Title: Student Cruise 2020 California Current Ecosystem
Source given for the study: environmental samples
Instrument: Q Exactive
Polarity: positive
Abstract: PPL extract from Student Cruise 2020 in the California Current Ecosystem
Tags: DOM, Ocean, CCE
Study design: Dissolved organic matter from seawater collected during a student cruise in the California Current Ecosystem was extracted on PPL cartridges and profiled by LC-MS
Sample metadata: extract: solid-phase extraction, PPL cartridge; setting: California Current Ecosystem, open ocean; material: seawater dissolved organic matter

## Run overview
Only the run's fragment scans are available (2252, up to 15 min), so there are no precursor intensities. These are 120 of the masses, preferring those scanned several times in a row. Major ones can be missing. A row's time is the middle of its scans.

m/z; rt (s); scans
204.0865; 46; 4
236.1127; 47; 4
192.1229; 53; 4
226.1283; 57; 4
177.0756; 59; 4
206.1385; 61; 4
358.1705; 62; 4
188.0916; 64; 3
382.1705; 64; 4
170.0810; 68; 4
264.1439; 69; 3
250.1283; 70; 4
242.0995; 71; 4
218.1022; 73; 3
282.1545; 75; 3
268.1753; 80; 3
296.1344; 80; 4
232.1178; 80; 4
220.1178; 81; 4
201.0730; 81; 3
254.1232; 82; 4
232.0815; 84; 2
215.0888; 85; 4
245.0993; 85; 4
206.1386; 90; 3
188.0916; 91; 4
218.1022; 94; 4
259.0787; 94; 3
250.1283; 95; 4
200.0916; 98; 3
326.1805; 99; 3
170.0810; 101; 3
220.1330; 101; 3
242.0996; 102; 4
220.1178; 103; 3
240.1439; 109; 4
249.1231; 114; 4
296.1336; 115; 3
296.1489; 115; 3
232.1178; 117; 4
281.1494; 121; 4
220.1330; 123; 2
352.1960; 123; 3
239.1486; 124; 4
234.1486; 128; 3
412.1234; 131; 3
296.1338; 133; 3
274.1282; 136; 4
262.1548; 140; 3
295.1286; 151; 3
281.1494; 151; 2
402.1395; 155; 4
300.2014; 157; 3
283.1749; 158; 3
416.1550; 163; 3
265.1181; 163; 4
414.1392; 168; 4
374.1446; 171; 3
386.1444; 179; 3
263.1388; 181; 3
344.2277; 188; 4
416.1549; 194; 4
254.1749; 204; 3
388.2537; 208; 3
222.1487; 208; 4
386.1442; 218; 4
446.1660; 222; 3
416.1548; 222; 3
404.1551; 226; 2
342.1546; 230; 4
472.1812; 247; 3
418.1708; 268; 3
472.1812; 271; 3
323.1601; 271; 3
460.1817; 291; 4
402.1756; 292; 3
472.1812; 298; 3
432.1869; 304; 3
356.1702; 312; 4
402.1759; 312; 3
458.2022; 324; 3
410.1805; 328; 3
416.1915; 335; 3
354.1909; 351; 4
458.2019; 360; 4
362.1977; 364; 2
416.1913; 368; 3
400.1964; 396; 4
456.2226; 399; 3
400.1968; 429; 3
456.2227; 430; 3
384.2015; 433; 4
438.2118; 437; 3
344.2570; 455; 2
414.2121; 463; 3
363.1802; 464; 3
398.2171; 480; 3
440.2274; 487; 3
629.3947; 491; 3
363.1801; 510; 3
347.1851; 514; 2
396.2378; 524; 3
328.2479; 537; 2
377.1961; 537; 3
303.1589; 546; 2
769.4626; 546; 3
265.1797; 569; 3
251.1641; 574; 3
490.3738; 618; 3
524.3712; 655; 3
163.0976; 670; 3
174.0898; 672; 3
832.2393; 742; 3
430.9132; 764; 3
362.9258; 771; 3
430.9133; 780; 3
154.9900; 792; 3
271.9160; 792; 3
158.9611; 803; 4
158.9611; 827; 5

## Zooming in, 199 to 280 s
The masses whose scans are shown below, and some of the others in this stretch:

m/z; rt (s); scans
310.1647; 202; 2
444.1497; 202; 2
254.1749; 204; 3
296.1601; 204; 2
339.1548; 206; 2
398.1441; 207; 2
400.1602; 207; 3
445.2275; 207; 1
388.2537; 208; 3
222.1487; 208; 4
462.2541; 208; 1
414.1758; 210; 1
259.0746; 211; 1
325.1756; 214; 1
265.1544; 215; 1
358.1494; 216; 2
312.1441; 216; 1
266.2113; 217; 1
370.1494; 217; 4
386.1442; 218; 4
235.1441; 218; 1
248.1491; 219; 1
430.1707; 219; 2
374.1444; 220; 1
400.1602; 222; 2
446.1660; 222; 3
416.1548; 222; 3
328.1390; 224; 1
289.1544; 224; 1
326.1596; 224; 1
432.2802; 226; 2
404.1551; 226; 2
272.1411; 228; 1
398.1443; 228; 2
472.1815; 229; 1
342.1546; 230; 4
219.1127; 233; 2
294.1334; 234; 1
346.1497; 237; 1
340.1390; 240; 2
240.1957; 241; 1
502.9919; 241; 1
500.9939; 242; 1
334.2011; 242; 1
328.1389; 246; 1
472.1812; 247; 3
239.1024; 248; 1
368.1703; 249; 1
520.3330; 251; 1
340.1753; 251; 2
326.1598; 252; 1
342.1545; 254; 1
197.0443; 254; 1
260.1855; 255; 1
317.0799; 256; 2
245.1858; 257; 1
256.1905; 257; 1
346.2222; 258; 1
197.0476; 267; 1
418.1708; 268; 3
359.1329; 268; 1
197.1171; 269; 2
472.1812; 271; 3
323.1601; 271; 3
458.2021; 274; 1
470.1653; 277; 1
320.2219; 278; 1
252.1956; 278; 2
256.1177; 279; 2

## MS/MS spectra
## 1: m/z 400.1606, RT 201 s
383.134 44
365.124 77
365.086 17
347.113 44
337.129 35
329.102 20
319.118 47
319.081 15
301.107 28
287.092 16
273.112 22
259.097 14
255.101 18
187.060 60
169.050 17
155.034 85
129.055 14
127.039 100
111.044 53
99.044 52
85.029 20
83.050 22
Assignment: C18H26NO9+; most likely C18H22O9 as [M+NH4]+. No structure assigned.
Fragment ions:
  83.050 C5H7O+
  85.029 C4H5O2+
  99.044 C5H7O2+
  111.044 C6H7O2+
  127.039 C6H7O3+
  129.055 C6H9O3+
  155.034 C7H7O4+
  169.050 C8H9O4+
  187.060 C8H11O5+
  259.097 C15H15O4+
  273.112 C16H17O4+
  287.092 C16H15O5+
  301.107 C17H17O5+
  319.081 C16H15O7+
  319.118 C17H19O6+
  329.102 C18H17O6+
  337.129 C17H21O7+ (loss of CH5NO2)
  347.113 C18H19O7+ (loss of 2 H2O + NH3)
  365.124 C18H21O8+ (loss of H2O + NH3)
  383.134 C18H23O9+ (loss of NH3)

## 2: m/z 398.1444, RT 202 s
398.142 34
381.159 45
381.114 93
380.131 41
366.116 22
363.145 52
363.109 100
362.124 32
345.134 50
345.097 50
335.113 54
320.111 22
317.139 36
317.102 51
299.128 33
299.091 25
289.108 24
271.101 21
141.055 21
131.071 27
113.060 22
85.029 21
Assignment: The ion is C18H24NO9+.
Fragment ions:
  85.029 C4H5O2+
  113.060 C6H9O2+
  131.071 C6H11O3+
  141.055 C7H9O3+
  289.108 C16H17O5+
  299.091 C17H15O5+
  317.102 C17H17O6+
  320.111 C13H20O9+•
  335.113 C17H19O7+ (loss of CH5NO2)
  345.097 C18H17O7+ (loss of 2 H2O + NH3)
  362.124 C18H20NO7+ (loss of 2 H2O)
  363.109 C18H19O8+ (loss of H2O + NH3)
  398.142 precursor

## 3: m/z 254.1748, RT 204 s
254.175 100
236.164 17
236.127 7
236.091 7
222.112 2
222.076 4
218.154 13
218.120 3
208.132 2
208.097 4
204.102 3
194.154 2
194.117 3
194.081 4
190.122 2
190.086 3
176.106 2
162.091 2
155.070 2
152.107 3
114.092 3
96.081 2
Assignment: The ion is C14H24NO3+. This ion alone may not settle the call.
Fragment ions:
  96.081 C6H10N+
  114.092 C6H12NO+
  152.107 C9H14NO+
  155.070 C8H11O3+ (loss of C6H13N)
  194.154 C12H20NO+ (loss of C2H4O2)
  218.154 C14H20NO+ (loss of 2 H2O)
  236.164 C14H22NO2+ (loss of H2O)
  254.175 precursor

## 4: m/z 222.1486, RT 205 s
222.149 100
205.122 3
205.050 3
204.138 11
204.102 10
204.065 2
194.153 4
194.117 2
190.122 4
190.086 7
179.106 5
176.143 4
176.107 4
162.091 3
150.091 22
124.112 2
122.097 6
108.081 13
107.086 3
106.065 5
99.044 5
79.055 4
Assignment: The ion is C13H20NO2+.
Fragment ions:
  79.055 C6H7+
  99.044 C5H7O2+
  106.065 C7H8N+
  107.086 C8H11+
  108.081 C7H10N+
  122.097 C8H12N+
  124.112 C8H14N+ (loss of C5H6O2)
  150.091 C9H12NO+ (loss of C4H8O)
  176.107 C11H14NO+ (loss of C2H6O)
  176.143 C12H18N+ (loss of CH2O2)
  179.106 C11H15O2+ (loss of C2H5N)
  190.122 C12H16NO+ (loss of CH4O)
  194.117 C11H16NO2+ (loss of C2H4)
  194.153 C12H20NO+ (loss of CO)
  204.138 C13H18NO+ (loss of H2O)
  222.149 precursor

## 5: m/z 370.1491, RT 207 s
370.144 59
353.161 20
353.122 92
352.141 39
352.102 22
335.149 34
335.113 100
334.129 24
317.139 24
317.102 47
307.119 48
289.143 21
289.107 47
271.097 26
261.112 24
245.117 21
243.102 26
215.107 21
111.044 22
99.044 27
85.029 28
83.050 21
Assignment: The ion is C17H24NO8+.
Fragment ions:
  83.050 C5H7O+
  85.029 C4H5O2+
  99.044 C5H7O2+
  111.044 C6H7O2+
  215.107 C14H15O2+
  243.102 C15H15O3+
  261.112 C15H17O4+
  271.097 C16H15O4+
  289.107 C16H17O5+
  307.119 C16H19O6+ (loss of CH5NO2)
  317.102 C17H17O6+ (loss of 2 H2O + NH3)
  334.129 C17H20NO6+ (loss of 2 H2O)
  335.113 C17H19O7+ (loss of H2O + NH3)
  352.141 C17H22NO7+ (loss of H2O)

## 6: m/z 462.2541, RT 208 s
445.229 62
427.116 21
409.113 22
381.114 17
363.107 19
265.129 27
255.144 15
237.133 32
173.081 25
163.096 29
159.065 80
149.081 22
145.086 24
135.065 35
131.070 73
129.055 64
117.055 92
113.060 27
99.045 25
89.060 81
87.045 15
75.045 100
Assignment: C18H40NO12+; most likely C18H36O12 as [M+NH4]+. No structure assigned.
Fragment ions:
  75.045 C3H7O2+
  87.045 C4H7O2+
  89.060 C4H9O2+
  99.045 C5H7O2+
  113.060 C6H9O2+
  117.055 C5H9O3+
  129.055 C6H9O3+
  131.070 C6H11O3+
  135.065 C5H11O4+
  145.086 C7H13O3+
  149.081 C6H13O4+
  159.065 C7H11O4+
  163.096 C7H15O4+
  173.081 C8H13O4+
  255.144 C10H23O7+
  445.229 C18H37O12+ (loss of NH3)

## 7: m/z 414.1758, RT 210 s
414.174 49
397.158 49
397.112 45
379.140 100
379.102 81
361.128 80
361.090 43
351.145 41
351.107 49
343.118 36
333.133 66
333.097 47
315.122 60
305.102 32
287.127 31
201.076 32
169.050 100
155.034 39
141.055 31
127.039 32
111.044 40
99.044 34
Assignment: C19H28NO9+; most likely C19H24O9 as [M+NH4]+. No structure assigned.
Fragment ions:
  99.044 C5H7O2+
  111.044 C6H7O2+
  127.039 C6H7O3+
  141.055 C7H9O3+
  155.034 C7H7O4+
  169.050 C8H9O4+
  201.076 C9H13O5+
  305.102 C16H17O6+
  333.133 C18H21O6+
  343.118 C19H19O6+
  351.145 C18H23O7+ (loss of CH5NO2)
  361.128 C19H21O7+ (loss of 2 H2O + NH3)
  379.140 C19H23O8+ (loss of H2O + NH3)
  414.174 precursor

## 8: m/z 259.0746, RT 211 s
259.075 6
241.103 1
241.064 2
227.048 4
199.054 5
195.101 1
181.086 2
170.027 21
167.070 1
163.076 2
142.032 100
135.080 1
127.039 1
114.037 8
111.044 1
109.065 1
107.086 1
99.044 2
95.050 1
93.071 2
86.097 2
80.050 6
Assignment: C10H15N2O4S+; most likely C10H14N2O4S as [M+H]+. No structure assigned.
Fragment ions:
  80.050 C5H6N+
  114.037 C5H8NS+
  142.032 C6H8NOS+
  170.027 C7H8NO2S+ (loss of C3H7NO2)
  199.054 C8H11N2O2S+ (loss of C2H4O2)
  227.048 C9H11N2O3S+ (loss of CH4O)
  259.075 precursor

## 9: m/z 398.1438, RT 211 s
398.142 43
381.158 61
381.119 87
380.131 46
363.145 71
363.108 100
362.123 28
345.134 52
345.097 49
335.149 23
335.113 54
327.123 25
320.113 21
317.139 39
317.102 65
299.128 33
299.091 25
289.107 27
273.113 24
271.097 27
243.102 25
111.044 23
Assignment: The ion is C18H24NO9+.
Fragment ions:
  111.044 C6H7O2+
  243.102 C15H15O3+
  271.097 C16H15O4+
  273.113 C16H17O4+
  289.107 C16H17O5+
  317.102 C17H17O6+
  320.113 C16H18NO6+ (loss of C2H6O3)
  335.113 C17H19O7+ (loss of CH5NO2)
  363.108 C18H19O8+ (loss of H2O + NH3)
  381.119 C18H21O9+ (loss of NH3)
  398.142 precursor

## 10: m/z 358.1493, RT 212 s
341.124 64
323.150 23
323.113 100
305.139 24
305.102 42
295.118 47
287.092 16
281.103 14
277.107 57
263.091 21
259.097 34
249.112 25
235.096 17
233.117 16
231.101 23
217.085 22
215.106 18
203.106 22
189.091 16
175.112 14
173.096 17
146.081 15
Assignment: C16H24NO8+; most likely C16H20O8 as [M+NH4]+. No structure assigned.
Fragment ions:
  173.096 C12H13O+
  175.112 C12H15O+
  189.091 C12H13O2+
  215.106 C14H15O2+
  231.101 C14H15O3+
  233.117 C14H17O3+
  235.096 C13H15O4+
  249.112 C14H17O4+
  259.097 C15H15O4+
  277.107 C15H17O5+
  281.103 C14H17O6+ (loss of C2H7NO2)
  287.092 C16H15O5+
  295.118 C15H19O6+ (loss of CH5NO2)
  305.102 C16H17O6+ (loss of 2 H2O + NH3)
  323.113 C16H19O7+ (loss of H2O + NH3)
  341.124 C16H21O8+ (loss of NH3)

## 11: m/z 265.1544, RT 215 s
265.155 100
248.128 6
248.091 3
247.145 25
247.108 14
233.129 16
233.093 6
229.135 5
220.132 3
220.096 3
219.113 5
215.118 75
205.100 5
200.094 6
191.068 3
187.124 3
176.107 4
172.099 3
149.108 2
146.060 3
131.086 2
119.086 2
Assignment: The ion is C14H21N2O3+.
Fragment ions:
  176.107 C11H14NO+ (loss of C3H7NO2)
  215.118 C13H15N2O+
  219.113 C12H15N2O2+ (loss of C2H6O)
  229.135 C14H17N2O+ (loss of 2 H2O)
  233.129 C13H17N2O2+ (loss of CH4O)
  247.145 C14H19N2O2+ (loss of H2O)
  265.155 precursor

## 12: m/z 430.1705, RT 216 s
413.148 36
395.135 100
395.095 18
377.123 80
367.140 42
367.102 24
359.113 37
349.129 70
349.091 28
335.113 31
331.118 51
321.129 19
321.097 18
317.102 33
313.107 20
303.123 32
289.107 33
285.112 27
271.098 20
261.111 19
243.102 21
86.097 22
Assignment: The ion is C19H28NO10+.
Fragment ions:
  271.098 C16H15O4+
  285.112 C17H17O4+
  289.107 C16H17O5+
  303.123 C17H19O5+
  313.107 C18H17O5+
  317.102 C17H17O6+
  321.097 C16H17O7+
  331.118 C18H19O6+
  335.113 C17H19O7+
  349.129 C18H21O7+
  359.113 C19H19O7+
  367.140 C18H23O8+ (loss of CH5NO2)
  377.123 C19H21O8+ (loss of 2 H2O + NH3)
  395.135 C19H23O9+ (loss of H2O + NH3)

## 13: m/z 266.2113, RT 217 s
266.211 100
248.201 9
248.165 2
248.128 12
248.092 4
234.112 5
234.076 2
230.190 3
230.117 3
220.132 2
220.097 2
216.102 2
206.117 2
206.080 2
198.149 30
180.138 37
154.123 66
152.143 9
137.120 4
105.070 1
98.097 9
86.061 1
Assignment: The ion is C16H28NO2+.
Fragment ions:
  98.097 C6H12N+
  152.143 C10H18N+
  154.123 C9H16NO+
  180.138 C11H18NO+ (loss of C5H10O)
  198.149 C11H20NO2+ (loss of C5H8)
  230.190 C16H24N+ (loss of 2 H2O)
  248.201 C16H26NO+ (loss of H2O)
  266.211 precursor

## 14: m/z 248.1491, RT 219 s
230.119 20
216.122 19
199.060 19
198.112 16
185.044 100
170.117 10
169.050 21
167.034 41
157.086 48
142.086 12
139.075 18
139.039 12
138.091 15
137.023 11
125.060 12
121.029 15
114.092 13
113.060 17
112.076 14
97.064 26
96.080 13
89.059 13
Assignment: The ion is C11H22NO5+. This scan alone may not settle the call.

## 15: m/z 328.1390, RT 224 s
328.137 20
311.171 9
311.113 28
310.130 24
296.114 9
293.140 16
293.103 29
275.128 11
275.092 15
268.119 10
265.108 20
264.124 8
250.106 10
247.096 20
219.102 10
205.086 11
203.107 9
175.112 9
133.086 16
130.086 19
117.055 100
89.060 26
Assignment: The ion is C15H22NO7+.
Fragment ions:
  89.060 C4H9O2+
  117.055 C5H9O3+
  133.086 C6H13O3+
  175.112 C12H15O+
  203.107 C13H15O2+
  205.086 C12H13O3+
  219.102 C13H15O3+
  264.124 C14H18NO4+ (loss of CH2O2 + H2O)
  265.108 C14H17O5+ (loss of CH5NO2)
  268.119 C13H18NO5+ (loss of C2H4O2)
  275.092 C15H15O5+ (loss of 2 H2O + NH3)
  293.103 C15H17O6+ (loss of H2O + NH3)
  296.114 C14H18NO6+ (loss of CH4O)
  310.130 C15H20NO6+ (loss of H2O)
  311.113 C15H19O7+ (loss of NH3)
  328.137 precursor

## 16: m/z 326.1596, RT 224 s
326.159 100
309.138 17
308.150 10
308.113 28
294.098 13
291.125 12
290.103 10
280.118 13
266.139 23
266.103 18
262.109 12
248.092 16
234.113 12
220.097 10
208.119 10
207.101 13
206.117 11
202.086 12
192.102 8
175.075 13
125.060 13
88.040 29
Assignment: The ion is C16H24NO6+.
Fragment ions:
  88.040 C3H6NO2+
  125.060 C7H9O2+
  175.075 C11H11O2+
  192.102 C11H14NO2+
  206.117 C12H16NO2+
  207.101 C12H15O3+
  208.119 C8H18NO5+
  220.097 C12H14NO3+
  234.113 C13H16NO3+ (loss of C3H8O3)
  248.092 C13H14NO4+
  262.109 C14H16NO4+
  266.103 C13H16NO5+ (loss of C3H8O)
  266.139 C14H20NO4+ (loss of C2H4O2)
  280.118 C14H18NO5+ (loss of C2H6O)
  308.150 C16H22NO5+ (loss of H2O)
  326.159 precursor

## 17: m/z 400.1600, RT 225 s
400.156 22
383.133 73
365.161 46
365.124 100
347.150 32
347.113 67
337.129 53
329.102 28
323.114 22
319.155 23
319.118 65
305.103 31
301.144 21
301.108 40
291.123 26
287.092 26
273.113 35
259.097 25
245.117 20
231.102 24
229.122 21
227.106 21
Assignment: C18H26NO9+; most likely C18H22O9 as [M+NH4]+. No structure assigned.
Fragment ions:
  227.106 C15H15O2+
  229.122 C15H17O2+
  231.102 C14H15O3+
  245.117 C15H17O3+
  259.097 C15H15O4+
  273.113 C16H17O4+
  287.092 C16H15O5+
  291.123 C16H19O5+
  301.108 C17H17O5+
  305.103 C16H17O6+
  319.118 C17H19O6+
  323.114 C16H19O7+ (loss of C2H7NO2)
  329.102 C18H17O6+
  337.129 C17H21O7+ (loss of CH5NO2)
  347.113 C18H19O7+ (loss of 2 H2O + NH3)
  365.124 C18H21O8+ (loss of H2O + NH3)

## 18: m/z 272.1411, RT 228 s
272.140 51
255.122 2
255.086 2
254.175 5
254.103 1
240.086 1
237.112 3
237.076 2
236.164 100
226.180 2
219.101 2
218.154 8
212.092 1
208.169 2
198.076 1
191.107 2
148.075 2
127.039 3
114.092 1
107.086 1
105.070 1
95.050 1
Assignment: C14H23ClNO2+; most likely C14H22ClNO2 as [M+H]+. No structure assigned.
Structure candidates for C14H22ClNO2 [M+H]+, most likely first:
  CCN(CCO)CC(Cl)c1cc(C)ccc1OC, p=0.04
  O=C1CC(C2(Cl)CCCC2)CC2CCC(CO)N12, p=0.03
  CCOc1ccc(C)cc1C(Cl)CN(C)CCO, p=0.03
  other, p=0.90
Fragment ions:
  218.154 C14H20NO+
  236.164 C14H22NO2+ (loss of HCl)
  272.140 precursor

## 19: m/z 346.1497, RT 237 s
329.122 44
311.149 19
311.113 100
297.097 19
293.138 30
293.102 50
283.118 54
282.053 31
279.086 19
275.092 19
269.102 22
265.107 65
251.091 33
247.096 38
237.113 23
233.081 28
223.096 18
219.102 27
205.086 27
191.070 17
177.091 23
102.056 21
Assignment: The ion is C15H24NO8+.
Fragment ions:
  177.091 C11H13O2+
  205.086 C12H13O3+
  219.102 C13H15O3+
  233.081 C13H13O4+
  237.113 C13H17O4+
  247.096 C14H15O4+
  251.091 C13H15O5+
  265.107 C14H17O5+
  275.092 C15H15O5+
  279.086 C14H15O6+
  283.118 C14H19O6+ (loss of CH5NO2)
  293.102 C15H17O6+ (loss of 2 H2O + NH3)
  297.097 C14H17O7+
  311.113 C15H19O7+ (loss of H2O + NH3)

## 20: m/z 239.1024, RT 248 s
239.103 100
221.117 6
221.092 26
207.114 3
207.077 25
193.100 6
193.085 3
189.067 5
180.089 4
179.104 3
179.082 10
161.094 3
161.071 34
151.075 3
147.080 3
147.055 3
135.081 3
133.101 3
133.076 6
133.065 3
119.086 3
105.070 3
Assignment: C11H15N2O4+; most likely C11H14N2O4 as [M+H]+. No structure assigned.
Structure candidates for C11H14N2O4 [M+H]+, most likely first:
  3-[5-(3-methoxy-3-oxopropyl)pyrazin-2-yl]propanoic acid, COC(=O)CCc1cnc(CCC(=O)O)cn1, p=0.17
  other, p=0.83
Fragment ions:
  105.070 C8H9+
  119.086 C9H11+
  133.065 C9H9O+
  133.076 C8H9N2+
  133.101 C10H13+
  135.081 C9H11O+
  147.055 C8H7N2O+ (loss of C3H8O3)
  147.080 C10H11O+ (loss of CH4N2O3)
  151.075 C9H11O2+ (loss of C2H4N2O2)
  161.071 C9H9N2O+ (loss of C2H6O3)
  179.082 C9H11N2O2+ (loss of C2H4O2)
  180.089 C9H12N2O2+•
  189.067 C10H9N2O2+
  207.077 C10H11N2O3+ (loss of CH4O)
  221.092 C11H13N2O3+ (loss of H2O)
  239.103 precursor

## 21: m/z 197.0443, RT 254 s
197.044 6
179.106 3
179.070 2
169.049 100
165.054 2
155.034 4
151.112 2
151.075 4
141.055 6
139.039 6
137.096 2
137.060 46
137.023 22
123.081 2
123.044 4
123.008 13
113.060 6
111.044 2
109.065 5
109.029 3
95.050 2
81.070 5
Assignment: The ion is C9H9O5+.
Fragment ions:
  81.070 C6H9+
  109.065 C7H9O+ (loss of C2O4)
  113.060 C6H9O2+ (loss of C3O3)
  137.023 C7H5O3+ (loss of C2H4O2)
  139.039 C7H7O3+ (loss of C2H2O2)
  141.055 C7H9O3+ (loss of C2O2)
  169.049 C8H9O4+ (loss of CO)
  197.044 precursor

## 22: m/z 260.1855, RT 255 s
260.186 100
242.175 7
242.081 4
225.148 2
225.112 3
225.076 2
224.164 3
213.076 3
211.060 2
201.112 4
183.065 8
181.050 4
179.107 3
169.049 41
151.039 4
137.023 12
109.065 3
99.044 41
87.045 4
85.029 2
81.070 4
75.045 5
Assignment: The ion is C13H26NO4+.

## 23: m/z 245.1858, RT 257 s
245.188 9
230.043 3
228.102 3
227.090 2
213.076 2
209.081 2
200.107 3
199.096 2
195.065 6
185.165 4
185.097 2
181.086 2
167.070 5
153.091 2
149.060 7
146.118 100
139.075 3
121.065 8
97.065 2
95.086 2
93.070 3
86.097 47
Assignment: C12H25N2O3+; most likely C12H24N2O3 as [M+H]+. No structure assigned. Likely class: Carboxylic acids and derivatives.
Structure candidates for C12H24N2O3 [M+H]+, most likely first:
  COC(=O)C(CC(C)C)NC(=O)C(N)C(C)C, p=0.12
  other, p=0.88
Fragment ions:
  86.097 C5H12N+
  121.065 C8H9O+
  146.118 C7H16NO2+ (loss of C5H9NO)
  185.165 C10H21N2O+ (loss of C2H4O2)
  245.188 precursor

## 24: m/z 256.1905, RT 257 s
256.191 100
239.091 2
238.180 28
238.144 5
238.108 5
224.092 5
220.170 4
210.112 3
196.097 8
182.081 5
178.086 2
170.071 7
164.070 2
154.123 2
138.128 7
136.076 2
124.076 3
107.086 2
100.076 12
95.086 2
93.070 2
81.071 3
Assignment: The ion is C14H26NO3+.
Fragment ions:
  81.071 C6H9+
  93.070 C7H9+
  95.086 C7H11+
  100.076 C5H10NO+
  107.086 C8H11+
  124.076 C7H10NO+
  136.076 C8H10NO+
  138.128 C9H16N+
  154.123 C9H16NO+
  220.170 C14H22NO+ (loss of 2 H2O)
  238.180 C14H24NO2+ (loss of H2O)
  256.191 precursor

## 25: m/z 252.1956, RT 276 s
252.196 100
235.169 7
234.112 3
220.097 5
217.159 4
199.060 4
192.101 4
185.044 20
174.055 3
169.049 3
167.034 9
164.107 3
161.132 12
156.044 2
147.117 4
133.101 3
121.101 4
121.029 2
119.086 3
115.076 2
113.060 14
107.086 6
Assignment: The ion is C15H26NO2+.
Fragment ions:
  107.086 C8H11+
  113.060 C6H9O2+
  115.076 C6H11O2+
  119.086 C9H11+
  121.029 C7H5O2+
  121.101 C9H13+
  133.101 C10H13+
  147.117 C11H15+
  161.132 C12H17+ (loss of C3H9NO2)
  164.107 C10H14NO+ (loss of C5H12O)
  217.159 C15H21O+ (loss of H2O + NH3)
  235.169 C15H23O2+ (loss of NH3)
  252.196 precursor

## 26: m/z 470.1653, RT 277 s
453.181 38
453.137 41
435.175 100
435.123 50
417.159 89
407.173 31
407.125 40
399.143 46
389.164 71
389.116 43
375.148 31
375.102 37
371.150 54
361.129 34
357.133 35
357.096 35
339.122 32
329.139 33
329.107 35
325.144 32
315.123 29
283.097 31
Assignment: Ion formula probably C21H28NO11+. This scan alone may not settle the call.

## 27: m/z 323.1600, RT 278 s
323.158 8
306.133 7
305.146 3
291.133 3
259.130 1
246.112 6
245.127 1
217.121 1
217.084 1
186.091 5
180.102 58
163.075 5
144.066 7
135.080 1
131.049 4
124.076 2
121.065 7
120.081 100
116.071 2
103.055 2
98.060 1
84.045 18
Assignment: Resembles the [M+H]+ spectrum of 3-amino-4-((1-methoxy-1-oxo-3-phenylpropan-2-yl)amino)-2-oxobutanoic acid pentanoyl chloride (CCCCC(=O)NC(CNC(Cc1ccccc1)C(=O)OC)C(=O)C(=O)O, m/z 379.1864); the precursor differs by -C3H4O. Formula C16H22N2O5, [M+H]+. The formula is firmer than the structure.
Fragment ions:
  103.055 C8H7+
  116.071 C5H10NO2+
  120.081 C8H10N+
  121.065 C8H9O+
  124.076 C7H10NO+
  131.049 C9H7O+
  144.066 C6H10NO3+
  163.075 C10H11O2+
  180.102 C10H14NO2+
  323.158 precursor

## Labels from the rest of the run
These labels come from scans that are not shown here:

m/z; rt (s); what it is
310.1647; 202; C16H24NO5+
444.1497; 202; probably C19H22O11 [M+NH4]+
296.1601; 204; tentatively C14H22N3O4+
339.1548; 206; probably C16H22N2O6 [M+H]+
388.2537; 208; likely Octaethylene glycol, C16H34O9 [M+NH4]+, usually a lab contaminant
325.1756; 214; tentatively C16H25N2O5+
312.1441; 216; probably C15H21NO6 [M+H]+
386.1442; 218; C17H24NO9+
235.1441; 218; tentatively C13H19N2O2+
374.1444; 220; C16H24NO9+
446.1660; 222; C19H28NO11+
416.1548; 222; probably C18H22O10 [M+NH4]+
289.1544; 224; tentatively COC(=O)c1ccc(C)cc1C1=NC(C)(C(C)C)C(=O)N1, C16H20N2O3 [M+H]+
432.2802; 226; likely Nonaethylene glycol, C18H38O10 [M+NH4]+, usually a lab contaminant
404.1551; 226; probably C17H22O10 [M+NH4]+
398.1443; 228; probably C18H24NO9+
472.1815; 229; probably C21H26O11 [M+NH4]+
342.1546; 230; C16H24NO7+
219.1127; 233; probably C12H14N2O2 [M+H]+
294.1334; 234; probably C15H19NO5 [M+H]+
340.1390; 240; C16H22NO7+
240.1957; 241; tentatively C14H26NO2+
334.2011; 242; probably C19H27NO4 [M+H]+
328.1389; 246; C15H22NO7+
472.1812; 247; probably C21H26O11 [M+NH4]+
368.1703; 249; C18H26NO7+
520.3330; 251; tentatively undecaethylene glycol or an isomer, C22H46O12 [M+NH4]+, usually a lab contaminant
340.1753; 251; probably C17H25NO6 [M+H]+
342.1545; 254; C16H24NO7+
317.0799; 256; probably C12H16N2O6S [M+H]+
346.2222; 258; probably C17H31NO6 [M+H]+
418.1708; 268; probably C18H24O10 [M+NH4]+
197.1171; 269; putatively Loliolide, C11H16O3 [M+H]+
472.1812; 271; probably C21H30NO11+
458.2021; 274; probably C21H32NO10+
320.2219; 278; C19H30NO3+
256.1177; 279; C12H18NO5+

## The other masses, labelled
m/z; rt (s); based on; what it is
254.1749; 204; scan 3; probably C14H24NO3+
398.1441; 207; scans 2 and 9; C18H24NO9+
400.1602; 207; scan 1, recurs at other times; probably C18H22O9 [M+NH4]+ (perhaps background, or a peak's tail)
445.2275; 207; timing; probably [M+H]+ of the molecule that gives 462.2541 (C18H36O12)
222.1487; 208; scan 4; C13H20NO2+
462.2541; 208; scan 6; probably C18H36O12 [M+NH4]+
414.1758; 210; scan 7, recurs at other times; probably C19H24O9 [M+NH4]+ (perhaps background, or a peak's tail)
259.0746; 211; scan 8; probably C10H14N2O4S [M+H]+
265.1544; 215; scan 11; C14H21N2O3+
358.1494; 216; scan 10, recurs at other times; probably C16H20O8 [M+NH4]+ (perhaps background, or a peak's tail)
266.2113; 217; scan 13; C16H28NO2+
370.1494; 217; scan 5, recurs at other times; C17H24NO8+ (perhaps background, or a peak's tail)
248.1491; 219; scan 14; probably C11H22NO5+
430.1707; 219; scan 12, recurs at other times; C19H28NO10+ (perhaps background, or a peak's tail)
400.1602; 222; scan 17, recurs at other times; probably C18H22O9 [M+NH4]+ (perhaps background, or a peak's tail)
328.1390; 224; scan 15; C15H22NO7+
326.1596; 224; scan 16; C16H24NO6+
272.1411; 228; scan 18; probably C14H22ClNO2 [M+H]+
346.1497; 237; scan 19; C15H24NO8+
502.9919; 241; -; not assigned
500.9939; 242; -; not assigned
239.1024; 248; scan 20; probably C11H14N2O4 [M+H]+
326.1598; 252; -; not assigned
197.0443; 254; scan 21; C9H9O5+
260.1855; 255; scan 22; probably C13H26NO4+
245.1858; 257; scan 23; probably C12H24N2O3 [M+H]+
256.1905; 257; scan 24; C14H26NO3+
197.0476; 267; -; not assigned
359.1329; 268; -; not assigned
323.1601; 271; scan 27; probably C16H22N2O5 [M+H]+
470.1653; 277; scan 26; tentatively C21H28NO11+
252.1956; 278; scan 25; C15H26NO2+

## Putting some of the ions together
- At 208 s, 2 masses probably come from one molecule, C18H36O12: 462.2541 [M+NH4]+ and 445.2275 [M+H]+.